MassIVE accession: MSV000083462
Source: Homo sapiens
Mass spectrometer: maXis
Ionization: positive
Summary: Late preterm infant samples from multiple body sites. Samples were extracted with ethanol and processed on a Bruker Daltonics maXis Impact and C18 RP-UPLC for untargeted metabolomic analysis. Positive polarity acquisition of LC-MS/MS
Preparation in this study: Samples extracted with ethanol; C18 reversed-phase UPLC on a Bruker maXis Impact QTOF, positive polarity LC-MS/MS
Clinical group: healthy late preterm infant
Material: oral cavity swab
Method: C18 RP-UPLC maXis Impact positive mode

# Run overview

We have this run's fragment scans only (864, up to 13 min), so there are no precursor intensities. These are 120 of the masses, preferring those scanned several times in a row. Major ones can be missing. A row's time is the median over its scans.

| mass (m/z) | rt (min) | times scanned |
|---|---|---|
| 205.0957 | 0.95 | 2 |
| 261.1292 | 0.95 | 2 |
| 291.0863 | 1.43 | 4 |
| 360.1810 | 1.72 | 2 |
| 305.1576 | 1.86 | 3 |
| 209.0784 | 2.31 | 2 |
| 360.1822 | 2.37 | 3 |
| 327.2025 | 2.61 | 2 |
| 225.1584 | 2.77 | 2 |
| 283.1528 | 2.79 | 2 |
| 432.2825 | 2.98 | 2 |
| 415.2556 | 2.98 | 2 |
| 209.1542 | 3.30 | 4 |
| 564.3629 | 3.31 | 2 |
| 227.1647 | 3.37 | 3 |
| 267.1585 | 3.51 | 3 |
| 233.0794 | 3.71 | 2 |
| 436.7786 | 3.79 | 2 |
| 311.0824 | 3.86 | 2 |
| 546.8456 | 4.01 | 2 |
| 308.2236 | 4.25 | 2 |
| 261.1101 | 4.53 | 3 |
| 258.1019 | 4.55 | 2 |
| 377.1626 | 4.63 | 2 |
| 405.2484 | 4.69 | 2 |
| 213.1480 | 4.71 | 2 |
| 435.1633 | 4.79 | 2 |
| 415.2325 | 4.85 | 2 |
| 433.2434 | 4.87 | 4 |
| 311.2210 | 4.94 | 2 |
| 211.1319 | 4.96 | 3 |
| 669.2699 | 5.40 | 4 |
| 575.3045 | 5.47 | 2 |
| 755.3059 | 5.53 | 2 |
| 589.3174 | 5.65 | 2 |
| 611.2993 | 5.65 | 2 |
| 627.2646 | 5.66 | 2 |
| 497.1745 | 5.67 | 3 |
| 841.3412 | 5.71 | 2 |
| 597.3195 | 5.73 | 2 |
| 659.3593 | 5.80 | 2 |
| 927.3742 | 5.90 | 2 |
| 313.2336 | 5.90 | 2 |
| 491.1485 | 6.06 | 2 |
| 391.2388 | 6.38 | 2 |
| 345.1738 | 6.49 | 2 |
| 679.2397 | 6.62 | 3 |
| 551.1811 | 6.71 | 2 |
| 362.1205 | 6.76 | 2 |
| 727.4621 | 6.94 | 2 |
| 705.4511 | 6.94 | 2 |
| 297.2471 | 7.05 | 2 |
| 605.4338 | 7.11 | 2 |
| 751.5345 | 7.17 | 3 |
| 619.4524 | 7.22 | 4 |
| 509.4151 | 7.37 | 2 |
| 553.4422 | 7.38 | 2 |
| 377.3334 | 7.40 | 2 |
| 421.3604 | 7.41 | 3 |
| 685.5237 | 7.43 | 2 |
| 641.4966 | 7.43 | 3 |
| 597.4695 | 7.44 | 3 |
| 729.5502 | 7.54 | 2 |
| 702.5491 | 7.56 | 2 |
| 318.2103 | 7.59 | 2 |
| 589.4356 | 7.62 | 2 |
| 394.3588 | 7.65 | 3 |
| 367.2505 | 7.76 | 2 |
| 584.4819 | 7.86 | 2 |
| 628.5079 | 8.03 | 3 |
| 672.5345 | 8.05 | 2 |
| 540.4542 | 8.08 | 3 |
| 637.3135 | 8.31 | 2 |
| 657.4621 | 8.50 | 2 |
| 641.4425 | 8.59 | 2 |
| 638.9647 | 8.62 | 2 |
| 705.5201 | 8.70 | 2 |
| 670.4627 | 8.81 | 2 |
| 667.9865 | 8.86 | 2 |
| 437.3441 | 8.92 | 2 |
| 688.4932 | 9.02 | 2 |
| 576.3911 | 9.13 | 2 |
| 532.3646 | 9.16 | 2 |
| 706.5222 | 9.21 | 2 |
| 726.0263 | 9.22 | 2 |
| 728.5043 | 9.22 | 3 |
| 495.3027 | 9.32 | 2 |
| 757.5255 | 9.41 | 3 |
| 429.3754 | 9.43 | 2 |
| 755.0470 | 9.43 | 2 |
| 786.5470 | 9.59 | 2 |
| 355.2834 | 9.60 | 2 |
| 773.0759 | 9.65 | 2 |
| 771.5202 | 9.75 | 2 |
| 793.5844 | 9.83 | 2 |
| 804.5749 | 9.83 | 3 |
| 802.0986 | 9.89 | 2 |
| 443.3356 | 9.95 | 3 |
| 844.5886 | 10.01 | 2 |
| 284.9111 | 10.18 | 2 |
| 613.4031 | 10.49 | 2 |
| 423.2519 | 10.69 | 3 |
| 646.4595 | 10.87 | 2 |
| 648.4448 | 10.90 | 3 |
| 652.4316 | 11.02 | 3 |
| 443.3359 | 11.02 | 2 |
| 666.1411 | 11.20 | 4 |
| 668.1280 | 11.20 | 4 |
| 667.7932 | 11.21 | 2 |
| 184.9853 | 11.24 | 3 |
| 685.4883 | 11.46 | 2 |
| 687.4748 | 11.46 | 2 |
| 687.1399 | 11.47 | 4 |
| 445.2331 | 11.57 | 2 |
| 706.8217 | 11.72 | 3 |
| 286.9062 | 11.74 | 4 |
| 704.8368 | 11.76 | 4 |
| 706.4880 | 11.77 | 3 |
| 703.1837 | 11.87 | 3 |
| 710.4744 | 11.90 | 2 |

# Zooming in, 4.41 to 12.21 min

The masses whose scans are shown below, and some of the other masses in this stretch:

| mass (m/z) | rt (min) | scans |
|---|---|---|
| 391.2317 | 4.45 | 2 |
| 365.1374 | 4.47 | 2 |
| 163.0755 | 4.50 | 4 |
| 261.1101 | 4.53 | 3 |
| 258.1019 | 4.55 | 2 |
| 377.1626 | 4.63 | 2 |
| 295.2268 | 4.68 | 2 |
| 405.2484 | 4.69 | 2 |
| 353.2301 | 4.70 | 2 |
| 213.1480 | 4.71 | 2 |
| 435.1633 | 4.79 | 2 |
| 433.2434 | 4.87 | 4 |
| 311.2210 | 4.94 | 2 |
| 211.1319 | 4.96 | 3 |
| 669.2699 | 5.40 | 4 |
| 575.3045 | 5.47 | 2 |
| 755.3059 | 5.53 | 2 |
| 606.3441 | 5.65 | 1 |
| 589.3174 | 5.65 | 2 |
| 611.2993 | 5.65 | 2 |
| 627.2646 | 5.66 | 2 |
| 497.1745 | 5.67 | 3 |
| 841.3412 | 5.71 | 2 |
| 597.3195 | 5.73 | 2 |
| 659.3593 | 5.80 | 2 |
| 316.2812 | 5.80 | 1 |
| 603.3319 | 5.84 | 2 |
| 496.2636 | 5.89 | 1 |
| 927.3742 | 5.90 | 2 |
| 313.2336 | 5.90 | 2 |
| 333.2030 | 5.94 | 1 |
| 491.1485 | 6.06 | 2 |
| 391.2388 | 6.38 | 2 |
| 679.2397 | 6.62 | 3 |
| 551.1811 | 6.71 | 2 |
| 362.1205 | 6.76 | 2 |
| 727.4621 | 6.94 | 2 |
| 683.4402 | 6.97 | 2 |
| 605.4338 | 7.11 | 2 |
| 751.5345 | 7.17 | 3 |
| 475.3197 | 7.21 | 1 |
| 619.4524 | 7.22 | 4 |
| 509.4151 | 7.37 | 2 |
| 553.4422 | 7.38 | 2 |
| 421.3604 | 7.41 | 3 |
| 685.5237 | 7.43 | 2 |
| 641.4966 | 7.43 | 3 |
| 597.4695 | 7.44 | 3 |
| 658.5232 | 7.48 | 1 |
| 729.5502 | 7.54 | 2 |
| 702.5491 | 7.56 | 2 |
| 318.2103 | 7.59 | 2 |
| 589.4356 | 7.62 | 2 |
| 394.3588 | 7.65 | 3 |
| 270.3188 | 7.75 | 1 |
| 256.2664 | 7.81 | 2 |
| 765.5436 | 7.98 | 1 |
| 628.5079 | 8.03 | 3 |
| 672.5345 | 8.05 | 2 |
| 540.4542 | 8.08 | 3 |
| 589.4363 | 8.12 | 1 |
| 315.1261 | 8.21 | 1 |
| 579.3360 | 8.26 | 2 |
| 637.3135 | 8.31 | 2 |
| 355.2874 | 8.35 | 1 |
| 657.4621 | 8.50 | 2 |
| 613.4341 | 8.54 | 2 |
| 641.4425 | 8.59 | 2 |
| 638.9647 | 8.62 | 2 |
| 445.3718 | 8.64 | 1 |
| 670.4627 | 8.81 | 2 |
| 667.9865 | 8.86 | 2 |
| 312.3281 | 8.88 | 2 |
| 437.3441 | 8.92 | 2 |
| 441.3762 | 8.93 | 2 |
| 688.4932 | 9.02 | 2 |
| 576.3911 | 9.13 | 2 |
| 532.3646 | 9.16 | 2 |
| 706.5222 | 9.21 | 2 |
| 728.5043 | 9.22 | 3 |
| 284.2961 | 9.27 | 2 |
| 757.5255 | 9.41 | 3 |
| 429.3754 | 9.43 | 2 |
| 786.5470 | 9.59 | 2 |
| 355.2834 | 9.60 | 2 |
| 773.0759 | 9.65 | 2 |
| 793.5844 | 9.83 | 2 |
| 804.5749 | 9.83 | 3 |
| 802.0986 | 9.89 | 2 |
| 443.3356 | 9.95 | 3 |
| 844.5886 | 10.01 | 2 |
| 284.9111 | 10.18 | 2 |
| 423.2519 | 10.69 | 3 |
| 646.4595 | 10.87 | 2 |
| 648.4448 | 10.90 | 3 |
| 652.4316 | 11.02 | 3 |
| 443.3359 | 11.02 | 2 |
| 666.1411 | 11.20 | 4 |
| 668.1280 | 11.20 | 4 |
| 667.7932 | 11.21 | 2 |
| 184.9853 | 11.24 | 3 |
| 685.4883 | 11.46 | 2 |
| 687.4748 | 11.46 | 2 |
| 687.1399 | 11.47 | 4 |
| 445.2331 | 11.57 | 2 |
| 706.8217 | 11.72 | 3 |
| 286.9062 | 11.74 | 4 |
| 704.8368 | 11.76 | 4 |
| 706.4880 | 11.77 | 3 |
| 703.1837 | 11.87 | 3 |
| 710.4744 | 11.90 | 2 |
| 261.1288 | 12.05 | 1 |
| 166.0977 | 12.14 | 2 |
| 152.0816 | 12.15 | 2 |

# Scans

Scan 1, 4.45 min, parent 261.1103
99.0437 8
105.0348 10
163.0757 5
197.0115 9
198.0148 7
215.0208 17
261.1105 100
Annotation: Tentative composition C13H18NaO4+. This ion alone may not settle the call.

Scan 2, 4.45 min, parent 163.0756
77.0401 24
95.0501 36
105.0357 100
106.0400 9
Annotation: The ion is C10H11O2+. Some main peaks are unassigned, so the spectrum may be mixed.

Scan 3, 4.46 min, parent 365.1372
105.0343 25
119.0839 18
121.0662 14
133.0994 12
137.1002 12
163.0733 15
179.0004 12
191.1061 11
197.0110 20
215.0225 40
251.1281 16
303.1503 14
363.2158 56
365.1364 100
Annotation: The ion is C20H22NaO5+. This ion alone may not settle the call.

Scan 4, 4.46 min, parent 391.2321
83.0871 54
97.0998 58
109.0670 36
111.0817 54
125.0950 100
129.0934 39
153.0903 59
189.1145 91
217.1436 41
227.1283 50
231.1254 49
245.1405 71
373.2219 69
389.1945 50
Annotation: Tentative composition C19H35O8+.
Fragment ions:
83.0871: C6H11+
97.0998: C7H13+
111.0817: C7H11O+
125.0950: C8H13O+
153.0903: C9H13O2+
189.1145: C9H17O4+
217.1436: C11H21O4+
227.1283: C12H19O4+
231.1254: C11H19O5+
245.1405: C12H21O5+
373.2219: C19H33O7+

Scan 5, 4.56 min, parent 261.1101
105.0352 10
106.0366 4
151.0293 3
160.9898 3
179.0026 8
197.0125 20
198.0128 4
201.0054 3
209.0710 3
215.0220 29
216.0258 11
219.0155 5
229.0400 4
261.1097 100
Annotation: Tentative composition C13H18NaO4+. This ion alone may not settle the call.

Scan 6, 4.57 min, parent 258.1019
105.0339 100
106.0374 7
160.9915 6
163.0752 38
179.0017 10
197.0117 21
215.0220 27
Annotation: Probably not a sample metabolite as such: calcium adduct ion, CaC10H20NO4+.

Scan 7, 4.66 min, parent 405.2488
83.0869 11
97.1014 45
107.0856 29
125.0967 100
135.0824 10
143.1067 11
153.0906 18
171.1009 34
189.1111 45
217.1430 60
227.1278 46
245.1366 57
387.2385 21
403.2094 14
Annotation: Tentative composition C20H37O8+.
Fragment ions:
83.0869: C6H11+
97.1014: C7H13+
107.0856: C8H11+
125.0967: C8H13O+
135.0824: C9H11O+
143.1067: C8H15O2+
153.0906: C9H13O2+
171.1009: C9H15O3+
189.1111: C9H17O4+
217.1430: C11H21O4+
227.1278: C12H19O4+
245.1366: C12H21O5+
387.2385: C20H35O7+

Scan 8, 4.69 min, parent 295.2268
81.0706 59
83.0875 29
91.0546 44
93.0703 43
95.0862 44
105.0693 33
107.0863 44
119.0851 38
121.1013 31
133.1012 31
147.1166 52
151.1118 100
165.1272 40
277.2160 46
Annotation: Tentative composition C18H31O3+.
Fragment ions:
81.0706: C6H9+
83.0875: C6H11+
91.0546: C7H7+
93.0703: C7H9+
95.0862: C7H11+
105.0693: C8H9+
107.0863: C8H11+
119.0851: C9H11+
121.1013: C9H13+
133.1012: C10H13+
147.1166: C11H15+
151.1118: C10H15O+
165.1272: C11H17O+
277.2160: C18H29O2+

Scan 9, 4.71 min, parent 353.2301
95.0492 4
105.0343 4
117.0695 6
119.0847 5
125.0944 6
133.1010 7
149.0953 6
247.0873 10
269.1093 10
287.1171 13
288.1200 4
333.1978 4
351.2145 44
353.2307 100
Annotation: Tentative composition C20H33O5+.

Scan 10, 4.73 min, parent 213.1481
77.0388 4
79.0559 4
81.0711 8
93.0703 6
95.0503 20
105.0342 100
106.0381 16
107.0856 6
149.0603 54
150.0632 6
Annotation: Tentative composition C12H21O3+. This scan alone may not settle the call.
Fragment ions:
77.0388: C6H5+
79.0559: C6H7+
81.0711: C6H9+
93.0703: C7H9+
95.0503: C6H7O+
105.0342: C7H5O+
107.0856: C8H11+

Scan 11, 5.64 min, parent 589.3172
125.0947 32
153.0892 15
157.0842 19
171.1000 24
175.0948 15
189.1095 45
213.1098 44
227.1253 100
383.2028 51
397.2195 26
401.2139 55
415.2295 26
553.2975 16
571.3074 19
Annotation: The ion is C29H49O12+.

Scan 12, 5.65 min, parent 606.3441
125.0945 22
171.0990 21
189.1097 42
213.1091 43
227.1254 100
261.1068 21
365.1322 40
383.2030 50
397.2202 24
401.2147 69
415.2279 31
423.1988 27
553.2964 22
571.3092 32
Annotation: Tentative composition C29H52NO12+. This scan alone may not settle the call. Some main peaks are unassigned, so the spectrum may be mixed.

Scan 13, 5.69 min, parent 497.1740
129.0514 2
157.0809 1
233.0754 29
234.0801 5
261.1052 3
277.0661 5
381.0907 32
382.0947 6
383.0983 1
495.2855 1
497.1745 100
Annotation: Likely formula C25H30O9 ([M+Na]+, ion C25H30NaO9+).

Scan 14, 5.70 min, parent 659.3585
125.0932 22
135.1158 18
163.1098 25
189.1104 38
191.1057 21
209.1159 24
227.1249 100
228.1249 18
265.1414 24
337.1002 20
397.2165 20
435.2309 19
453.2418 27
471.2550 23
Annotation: Tentative composition C33H55O13+. This scan alone may not settle the call. Some main peaks are unassigned, so the spectrum may be mixed.

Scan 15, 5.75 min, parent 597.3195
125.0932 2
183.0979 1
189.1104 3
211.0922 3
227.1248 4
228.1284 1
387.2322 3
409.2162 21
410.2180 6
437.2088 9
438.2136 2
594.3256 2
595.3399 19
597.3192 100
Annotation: Tentative composition C29H50NaO11+.
Fragment ions:
125.0932: C6H14NaO+
183.0979: C8H16NaO3+
189.1104: C9H17O4+
211.0922: C9H16NaO4+
227.1248: C10H20NaO4+
387.2322: C18H36NaO7+
409.2162: C20H34NaO7+
597.3192: C29H50NaO11+ (precursor)

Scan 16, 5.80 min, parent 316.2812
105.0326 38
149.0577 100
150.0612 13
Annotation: Tentative composition C18H38NO3+. Some main peaks are unassigned, so the spectrum may be mixed.

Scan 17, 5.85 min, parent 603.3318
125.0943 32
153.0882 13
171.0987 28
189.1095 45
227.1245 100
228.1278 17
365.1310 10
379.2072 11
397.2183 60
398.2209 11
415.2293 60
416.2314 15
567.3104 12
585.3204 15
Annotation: Tentative composition C30H51O12+. This ion alone may not settle the call. Some main peaks are unassigned, so the spectrum may be mixed.

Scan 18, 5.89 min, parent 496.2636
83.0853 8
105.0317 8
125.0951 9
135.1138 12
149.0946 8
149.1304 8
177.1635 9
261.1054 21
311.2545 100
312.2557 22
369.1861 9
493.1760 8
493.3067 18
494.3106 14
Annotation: Tentative composition C22H43NO9P+.

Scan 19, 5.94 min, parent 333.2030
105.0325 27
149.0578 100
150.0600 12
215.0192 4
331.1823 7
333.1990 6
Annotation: Tentative composition C18H30NaO4+. This ion alone may not settle the call.
Fragment ions:
149.0578: C7H10NaO2+

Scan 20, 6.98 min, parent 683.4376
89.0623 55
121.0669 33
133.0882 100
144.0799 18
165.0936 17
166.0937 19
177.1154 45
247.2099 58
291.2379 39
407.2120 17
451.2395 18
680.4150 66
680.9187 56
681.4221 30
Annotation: Tentative composition C35H64NaO11+. This scan alone may not settle the call.

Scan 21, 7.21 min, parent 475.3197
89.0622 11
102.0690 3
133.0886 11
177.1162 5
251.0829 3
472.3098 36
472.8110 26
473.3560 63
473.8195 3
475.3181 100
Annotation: Tentative composition C27H43N2O5+. The call may need more than this one scan. Some main peaks are unassigned, so the spectrum may be mixed.

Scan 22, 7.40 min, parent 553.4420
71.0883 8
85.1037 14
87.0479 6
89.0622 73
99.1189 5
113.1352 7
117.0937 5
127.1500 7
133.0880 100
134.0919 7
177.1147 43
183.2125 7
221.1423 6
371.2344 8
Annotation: Tentative composition C28H61N2O8+. This ion alone may not settle the call.
Fragment ions:
99.1189: C7H15+
127.1500: C9H19+
183.2125: C13H27+

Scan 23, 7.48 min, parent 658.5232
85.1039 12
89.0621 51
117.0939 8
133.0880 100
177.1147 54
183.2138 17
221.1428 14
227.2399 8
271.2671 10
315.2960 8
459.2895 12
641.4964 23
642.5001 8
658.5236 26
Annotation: Tentative composition C37H72NO8+. The call may need more than this one scan.
Fragment ions:
227.2399: C15H31O+
271.2671: C17H35O2+
641.4964: C37H69O8+
658.5236: C37H72NO8+ (precursor)

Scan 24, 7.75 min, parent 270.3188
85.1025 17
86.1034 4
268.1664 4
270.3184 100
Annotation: Tentative composition C18H40N+.
Fragment ions:
85.1025: C6H13+
270.3184: C18H40N+ (precursor)

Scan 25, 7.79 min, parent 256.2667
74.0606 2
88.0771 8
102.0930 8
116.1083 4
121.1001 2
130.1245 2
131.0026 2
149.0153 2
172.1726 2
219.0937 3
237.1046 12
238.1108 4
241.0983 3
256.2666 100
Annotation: The ion is C16H34NO+. This scan alone may not settle the call.

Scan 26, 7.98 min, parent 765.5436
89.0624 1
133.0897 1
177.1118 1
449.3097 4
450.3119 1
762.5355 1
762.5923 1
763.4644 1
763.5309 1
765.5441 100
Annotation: Tentative composition C42H79NaO8P+. This ion alone may not settle the call.

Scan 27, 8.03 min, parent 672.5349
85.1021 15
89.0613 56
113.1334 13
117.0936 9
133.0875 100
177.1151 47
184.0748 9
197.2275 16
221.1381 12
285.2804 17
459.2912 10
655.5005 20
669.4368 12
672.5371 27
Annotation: Tentative composition C38H74NO8+. This scan alone may not settle the call.
Fragment ions:
85.1021: C6H13+
113.1334: C8H17+
184.0748: C12H10NO+
197.2275: C14H29+
285.2804: C18H37O2+
459.2912: C24H43O8+
672.5371: C38H74NO8+ (precursor)

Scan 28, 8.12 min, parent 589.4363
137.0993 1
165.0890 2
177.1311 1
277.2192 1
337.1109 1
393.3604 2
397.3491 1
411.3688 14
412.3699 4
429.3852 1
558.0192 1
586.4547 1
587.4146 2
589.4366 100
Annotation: Tentative composition C32H61O9+. This ion alone may not settle the call.

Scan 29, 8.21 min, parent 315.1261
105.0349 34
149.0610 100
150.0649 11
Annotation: Likely Diethylene glycol dibenzoate, O=C(OCCOCCOC(=O)c1ccccc1)c1ccccc1 or a close isomer (C18H18O5, [M+H]+).
Structure candidates for C18H18O5 [M+H]+, most likely first:
45% Diethylene glycol dibenzoate, O=C(OCCOCCOC(=O)c1ccccc1)c1ccccc1
55% not listed
Fragment ions:
105.0349: C7H5O+
149.0610: C9H9O2+

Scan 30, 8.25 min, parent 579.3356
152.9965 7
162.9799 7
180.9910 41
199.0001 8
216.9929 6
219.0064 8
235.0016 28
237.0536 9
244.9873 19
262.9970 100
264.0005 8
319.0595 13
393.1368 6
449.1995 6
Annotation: Tentative composition C28H52O10P+. This scan alone may not settle the call.

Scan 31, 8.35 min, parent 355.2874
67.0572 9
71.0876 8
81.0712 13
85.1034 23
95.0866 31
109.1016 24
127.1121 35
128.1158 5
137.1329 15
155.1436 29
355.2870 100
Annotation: Likely formula C21H40O5 ([M+H-H2O]+, ion C21H39O4+). Likely class: Glycerolipids.
Fragment ions:
81.0712: C6H9+
95.0866: C7H11+
109.1016: C8H13+
127.1121: C8H15O+
137.1329: C10H17+
155.1436: C10H19O+
355.2870: C21H39O4+ (precursor)

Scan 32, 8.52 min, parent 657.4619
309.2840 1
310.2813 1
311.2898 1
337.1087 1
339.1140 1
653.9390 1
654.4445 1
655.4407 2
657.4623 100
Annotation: Tentative composition C34H66NaO10+. This scan alone may not settle the call.

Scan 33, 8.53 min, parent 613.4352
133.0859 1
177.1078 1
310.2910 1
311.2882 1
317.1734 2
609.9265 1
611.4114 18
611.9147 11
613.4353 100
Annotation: Tentative composition C32H62NaO9+. This ion alone may not settle the call.

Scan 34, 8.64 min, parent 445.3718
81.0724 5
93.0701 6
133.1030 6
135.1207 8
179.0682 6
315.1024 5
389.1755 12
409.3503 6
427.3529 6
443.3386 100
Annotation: Tentative composition C29H49O3+. This scan alone may not settle the call. Some main peaks are unassigned, so the spectrum may be mixed.

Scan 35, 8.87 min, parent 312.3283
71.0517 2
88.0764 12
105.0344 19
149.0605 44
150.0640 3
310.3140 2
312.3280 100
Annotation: The ion is C20H42NO+. This scan alone may not settle the call.

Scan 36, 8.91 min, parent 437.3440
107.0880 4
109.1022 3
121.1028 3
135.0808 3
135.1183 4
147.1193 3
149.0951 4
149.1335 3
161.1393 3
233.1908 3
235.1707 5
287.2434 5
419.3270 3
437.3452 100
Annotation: Tentative composition C30H45O2+. This scan alone may not settle the call.
Structure candidates for C30H44O2 [M+H]+, most likely first:
5% CC1CCC2(C)CCC3(C)C(=CC(=O)C4C5(C)C=CC(=O)C(C)(C)C5CCC43C)C2C1C (in silico)
4% CC1(C)CCC2(C)CCC3(C)C(C(=O)C=C4C5(C)C=CC(=O)C(C)(C)C5CCC43C)C2C1
3% CC1(C)CCC2(C)CCC3(C)C(=CC(=O)C4C5(C)C=CC(=O)C(C)(C)C5CCC43C)C2C1 (in silico)
88% not listed
Fragment ions:
109.1022: C8H13+
121.1028: C9H13+
135.0808: C9H11O+
135.1183: C10H15+
149.0951: C10H13O+
149.1335: C11H17+
233.1908: C16H25O+
235.1707: C15H23O2+
419.3270: C30H43O+
437.3452: C30H45O2+ (precursor)

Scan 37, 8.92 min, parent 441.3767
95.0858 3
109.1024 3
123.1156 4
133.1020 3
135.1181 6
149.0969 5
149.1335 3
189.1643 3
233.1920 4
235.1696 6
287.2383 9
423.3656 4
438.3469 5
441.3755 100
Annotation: Tentative composition C30H49O2+. This scan alone may not settle the call.
Structure candidates for C30H48O2 [M+H]+, most likely first:
8% 11-oxo-alpha-amyrin, CC1CCC2(C)CCC3(C)C(=CC(=O)C4C5(C)CCC(O)C(C)(C)C5CCC43C)C2C1C
6% 11-oxo-beta-amyrin, CC1(C)CCC2(C)CCC3(C)C(=CC(=O)C4C5(C)CCC(O)C(C)(C)C5CCC43C)C2C1
86% not listed
Fragment ions:
95.0858: C7H11+
109.1024: C8H13+
123.1156: C9H15+
133.1020: C10H13+
135.1181: C10H15+
149.0969: C10H13O+
149.1335: C11H17+
189.1643: C14H21+
233.1920: C16H25O+
235.1696: C15H23O2+
287.2383: C20H31O+
423.3656: C30H47O+
441.3755: C30H49O2+ (precursor)

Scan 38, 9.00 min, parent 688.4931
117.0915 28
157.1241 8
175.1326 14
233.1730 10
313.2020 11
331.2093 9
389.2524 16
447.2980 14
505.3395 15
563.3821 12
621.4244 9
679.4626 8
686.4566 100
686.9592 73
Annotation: Tentative composition C37H70NO10+. This ion alone may not settle the call. Some main peaks are unassigned, so the spectrum may be mixed.

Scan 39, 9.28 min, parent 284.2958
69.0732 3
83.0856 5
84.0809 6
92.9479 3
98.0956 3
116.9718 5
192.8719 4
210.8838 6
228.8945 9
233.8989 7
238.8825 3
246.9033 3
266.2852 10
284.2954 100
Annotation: Likely formula C18H37NO ([M+H]+, ion C18H38NO+).

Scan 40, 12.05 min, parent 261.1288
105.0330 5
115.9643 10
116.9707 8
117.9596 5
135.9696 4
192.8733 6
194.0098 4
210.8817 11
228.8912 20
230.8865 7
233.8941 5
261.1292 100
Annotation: Reads as inorganic or metal-containing ion. This scan alone may not settle the call.

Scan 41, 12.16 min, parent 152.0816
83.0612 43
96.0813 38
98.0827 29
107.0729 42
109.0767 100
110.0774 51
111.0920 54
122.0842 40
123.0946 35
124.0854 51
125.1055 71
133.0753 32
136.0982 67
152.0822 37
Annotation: Tentative composition C7H10N3O+. This scan alone may not settle the call.

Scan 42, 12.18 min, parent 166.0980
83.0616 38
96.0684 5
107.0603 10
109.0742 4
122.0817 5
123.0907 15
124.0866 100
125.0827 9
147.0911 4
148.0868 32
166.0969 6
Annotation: Likely formula C8H11N3O ([M+H]+, ion C8H12N3O+).
Fragment ions:
83.0616: C4H7N2+
107.0603: C6H7N2+
123.0907: C7H11N2+
124.0866: C6H10N3+
148.0868: C8H10N3+
166.0969: C8H12N3O+ (precursor)

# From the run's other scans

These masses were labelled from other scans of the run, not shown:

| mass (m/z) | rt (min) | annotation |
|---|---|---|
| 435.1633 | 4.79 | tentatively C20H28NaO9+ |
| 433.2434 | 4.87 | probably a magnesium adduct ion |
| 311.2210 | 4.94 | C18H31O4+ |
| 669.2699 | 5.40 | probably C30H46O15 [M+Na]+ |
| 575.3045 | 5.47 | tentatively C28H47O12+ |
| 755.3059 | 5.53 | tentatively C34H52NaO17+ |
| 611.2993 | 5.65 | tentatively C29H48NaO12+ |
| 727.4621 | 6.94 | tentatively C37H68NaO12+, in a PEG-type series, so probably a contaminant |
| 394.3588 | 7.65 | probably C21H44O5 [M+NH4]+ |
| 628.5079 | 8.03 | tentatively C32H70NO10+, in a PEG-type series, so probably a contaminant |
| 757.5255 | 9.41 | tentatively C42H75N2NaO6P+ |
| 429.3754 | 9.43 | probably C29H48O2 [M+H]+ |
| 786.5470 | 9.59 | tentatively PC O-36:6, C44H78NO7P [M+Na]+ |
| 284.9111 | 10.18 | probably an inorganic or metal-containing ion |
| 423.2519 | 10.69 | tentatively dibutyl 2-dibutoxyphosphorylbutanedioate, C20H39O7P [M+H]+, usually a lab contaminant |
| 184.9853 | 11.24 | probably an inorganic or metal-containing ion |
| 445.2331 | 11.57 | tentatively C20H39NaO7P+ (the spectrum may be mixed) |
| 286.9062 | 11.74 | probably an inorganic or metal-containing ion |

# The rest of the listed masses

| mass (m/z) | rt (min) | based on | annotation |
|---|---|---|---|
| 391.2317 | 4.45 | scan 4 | tentatively C19H35O8+ |
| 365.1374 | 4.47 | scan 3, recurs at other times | probably C20H22NaO5+ (perhaps background, or a peak's tail) |
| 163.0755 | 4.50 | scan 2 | probably C10H11O2+ (the spectrum may be mixed) |
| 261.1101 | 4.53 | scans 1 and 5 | tentatively C13H18NaO4+ |
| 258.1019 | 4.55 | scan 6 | probably a calcium adduct ion |
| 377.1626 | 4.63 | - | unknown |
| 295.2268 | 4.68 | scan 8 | tentatively C18H31O3+ |
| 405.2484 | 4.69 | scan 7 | tentatively C20H37O8+ |
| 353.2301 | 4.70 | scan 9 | tentatively C20H33O5+ |
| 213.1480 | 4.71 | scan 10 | tentatively C12H21O3+ |
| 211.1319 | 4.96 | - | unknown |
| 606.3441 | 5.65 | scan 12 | tentatively C29H52NO12+ (the spectrum may be mixed) |
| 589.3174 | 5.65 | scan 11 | probably C29H49O12+ |
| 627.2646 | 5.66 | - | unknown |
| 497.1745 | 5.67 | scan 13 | probably C25H30O9 [M+Na]+ |
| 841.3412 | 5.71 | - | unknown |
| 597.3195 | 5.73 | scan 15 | tentatively C29H50NaO11+ |
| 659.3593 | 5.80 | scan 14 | tentatively C33H55O13+ (the spectrum may be mixed) |
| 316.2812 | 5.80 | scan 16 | tentatively C18H38NO3+ (the spectrum may be mixed) |
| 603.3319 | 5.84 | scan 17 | tentatively C30H51O12+ (the spectrum may be mixed) |
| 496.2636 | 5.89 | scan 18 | tentatively C22H43NO9P+ |
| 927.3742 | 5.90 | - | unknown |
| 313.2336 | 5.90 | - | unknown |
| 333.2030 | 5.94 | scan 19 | tentatively C18H30NaO4+ |
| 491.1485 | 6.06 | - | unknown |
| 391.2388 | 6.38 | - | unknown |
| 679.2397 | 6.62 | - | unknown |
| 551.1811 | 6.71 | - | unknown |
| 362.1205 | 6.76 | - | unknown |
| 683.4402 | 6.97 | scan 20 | tentatively C35H64NaO11+, in a PEG-type series, so probably a contaminant |
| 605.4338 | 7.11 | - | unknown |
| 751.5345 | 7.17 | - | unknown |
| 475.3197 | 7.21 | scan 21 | tentatively C27H43N2O5+ (the spectrum may be mixed) |
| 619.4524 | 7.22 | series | probably an ethoxylated polymer, one of a series 44.026 Da apart in neutral mass |
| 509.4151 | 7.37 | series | probably an ethoxylated polymer, one of a series 44.026 Da apart in neutral mass |
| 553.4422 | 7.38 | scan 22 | tentatively C28H61N2O8+ |
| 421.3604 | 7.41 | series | probably an ethoxylated polymer, one of a series 44.026 Da apart in neutral mass |
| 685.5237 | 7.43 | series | probably an ethoxylated polymer, one of a series 44.026 Da apart in neutral mass |
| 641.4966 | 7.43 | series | probably an ethoxylated polymer, one of a series 44.026 Da apart in neutral mass |
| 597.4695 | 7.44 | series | probably an ethoxylated polymer, one of a series 44.026 Da apart in neutral mass |
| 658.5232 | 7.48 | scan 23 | tentatively C37H72NO8+ |
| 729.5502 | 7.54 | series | probably an ethoxylated polymer, one of a series 44.026 Da apart in neutral mass |
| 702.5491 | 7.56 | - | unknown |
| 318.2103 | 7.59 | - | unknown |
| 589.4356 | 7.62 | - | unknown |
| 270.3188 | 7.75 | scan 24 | tentatively C18H40N+ |
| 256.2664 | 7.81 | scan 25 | probably C16H34NO+ |
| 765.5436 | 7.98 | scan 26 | tentatively C42H79NaO8P+ |
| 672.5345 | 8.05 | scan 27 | tentatively C38H74NO8+, in a PEG-type series, so probably a contaminant |
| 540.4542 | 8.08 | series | probably an ethoxylated polymer, one of a series 44.026 Da apart in neutral mass |
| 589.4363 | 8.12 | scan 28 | tentatively C32H61O9+ |
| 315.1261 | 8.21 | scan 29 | likely Diethylene glycol dibenzoate or an isomer, C18H18O5 [M+H]+, usually a lab contaminant |
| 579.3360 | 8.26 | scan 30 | tentatively C28H52O10P+ |
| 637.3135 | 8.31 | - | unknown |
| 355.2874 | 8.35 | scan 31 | probably C21H40O5 [M+H-H2O]+ |
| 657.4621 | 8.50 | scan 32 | tentatively C34H66NaO10+ |
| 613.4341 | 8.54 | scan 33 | tentatively C32H62NaO9+ |
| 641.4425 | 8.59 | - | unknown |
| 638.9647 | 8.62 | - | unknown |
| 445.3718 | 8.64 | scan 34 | tentatively C29H49O3+ (the spectrum may be mixed) |
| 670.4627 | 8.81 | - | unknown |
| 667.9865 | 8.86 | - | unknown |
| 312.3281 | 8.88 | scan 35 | probably C20H42NO+ |
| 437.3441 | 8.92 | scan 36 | tentatively C30H45O2+ |
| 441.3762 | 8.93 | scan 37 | tentatively C30H49O2+ |
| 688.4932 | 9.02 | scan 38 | tentatively C37H70NO10+ (the spectrum may be mixed) |
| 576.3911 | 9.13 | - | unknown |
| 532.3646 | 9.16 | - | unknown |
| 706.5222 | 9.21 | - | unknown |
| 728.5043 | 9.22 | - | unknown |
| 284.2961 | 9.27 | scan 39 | probably C18H37NO [M+H]+ |
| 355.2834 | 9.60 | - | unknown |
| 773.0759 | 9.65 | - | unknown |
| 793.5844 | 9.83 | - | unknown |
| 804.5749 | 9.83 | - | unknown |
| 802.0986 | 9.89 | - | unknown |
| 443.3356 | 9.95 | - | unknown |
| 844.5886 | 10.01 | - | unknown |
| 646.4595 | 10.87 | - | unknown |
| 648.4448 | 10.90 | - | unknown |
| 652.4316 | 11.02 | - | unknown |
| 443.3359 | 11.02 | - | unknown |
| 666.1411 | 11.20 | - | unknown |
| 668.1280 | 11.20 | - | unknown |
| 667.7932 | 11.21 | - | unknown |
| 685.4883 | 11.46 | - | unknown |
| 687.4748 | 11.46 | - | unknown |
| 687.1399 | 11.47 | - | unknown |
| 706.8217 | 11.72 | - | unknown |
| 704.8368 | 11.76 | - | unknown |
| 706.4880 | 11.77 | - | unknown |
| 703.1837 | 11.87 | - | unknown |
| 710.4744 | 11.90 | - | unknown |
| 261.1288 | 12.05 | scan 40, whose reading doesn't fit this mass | unknown |
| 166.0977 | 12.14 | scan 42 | probably C8H11N3O [M+H]+ |
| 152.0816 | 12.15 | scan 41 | tentatively C7H10N3O+ |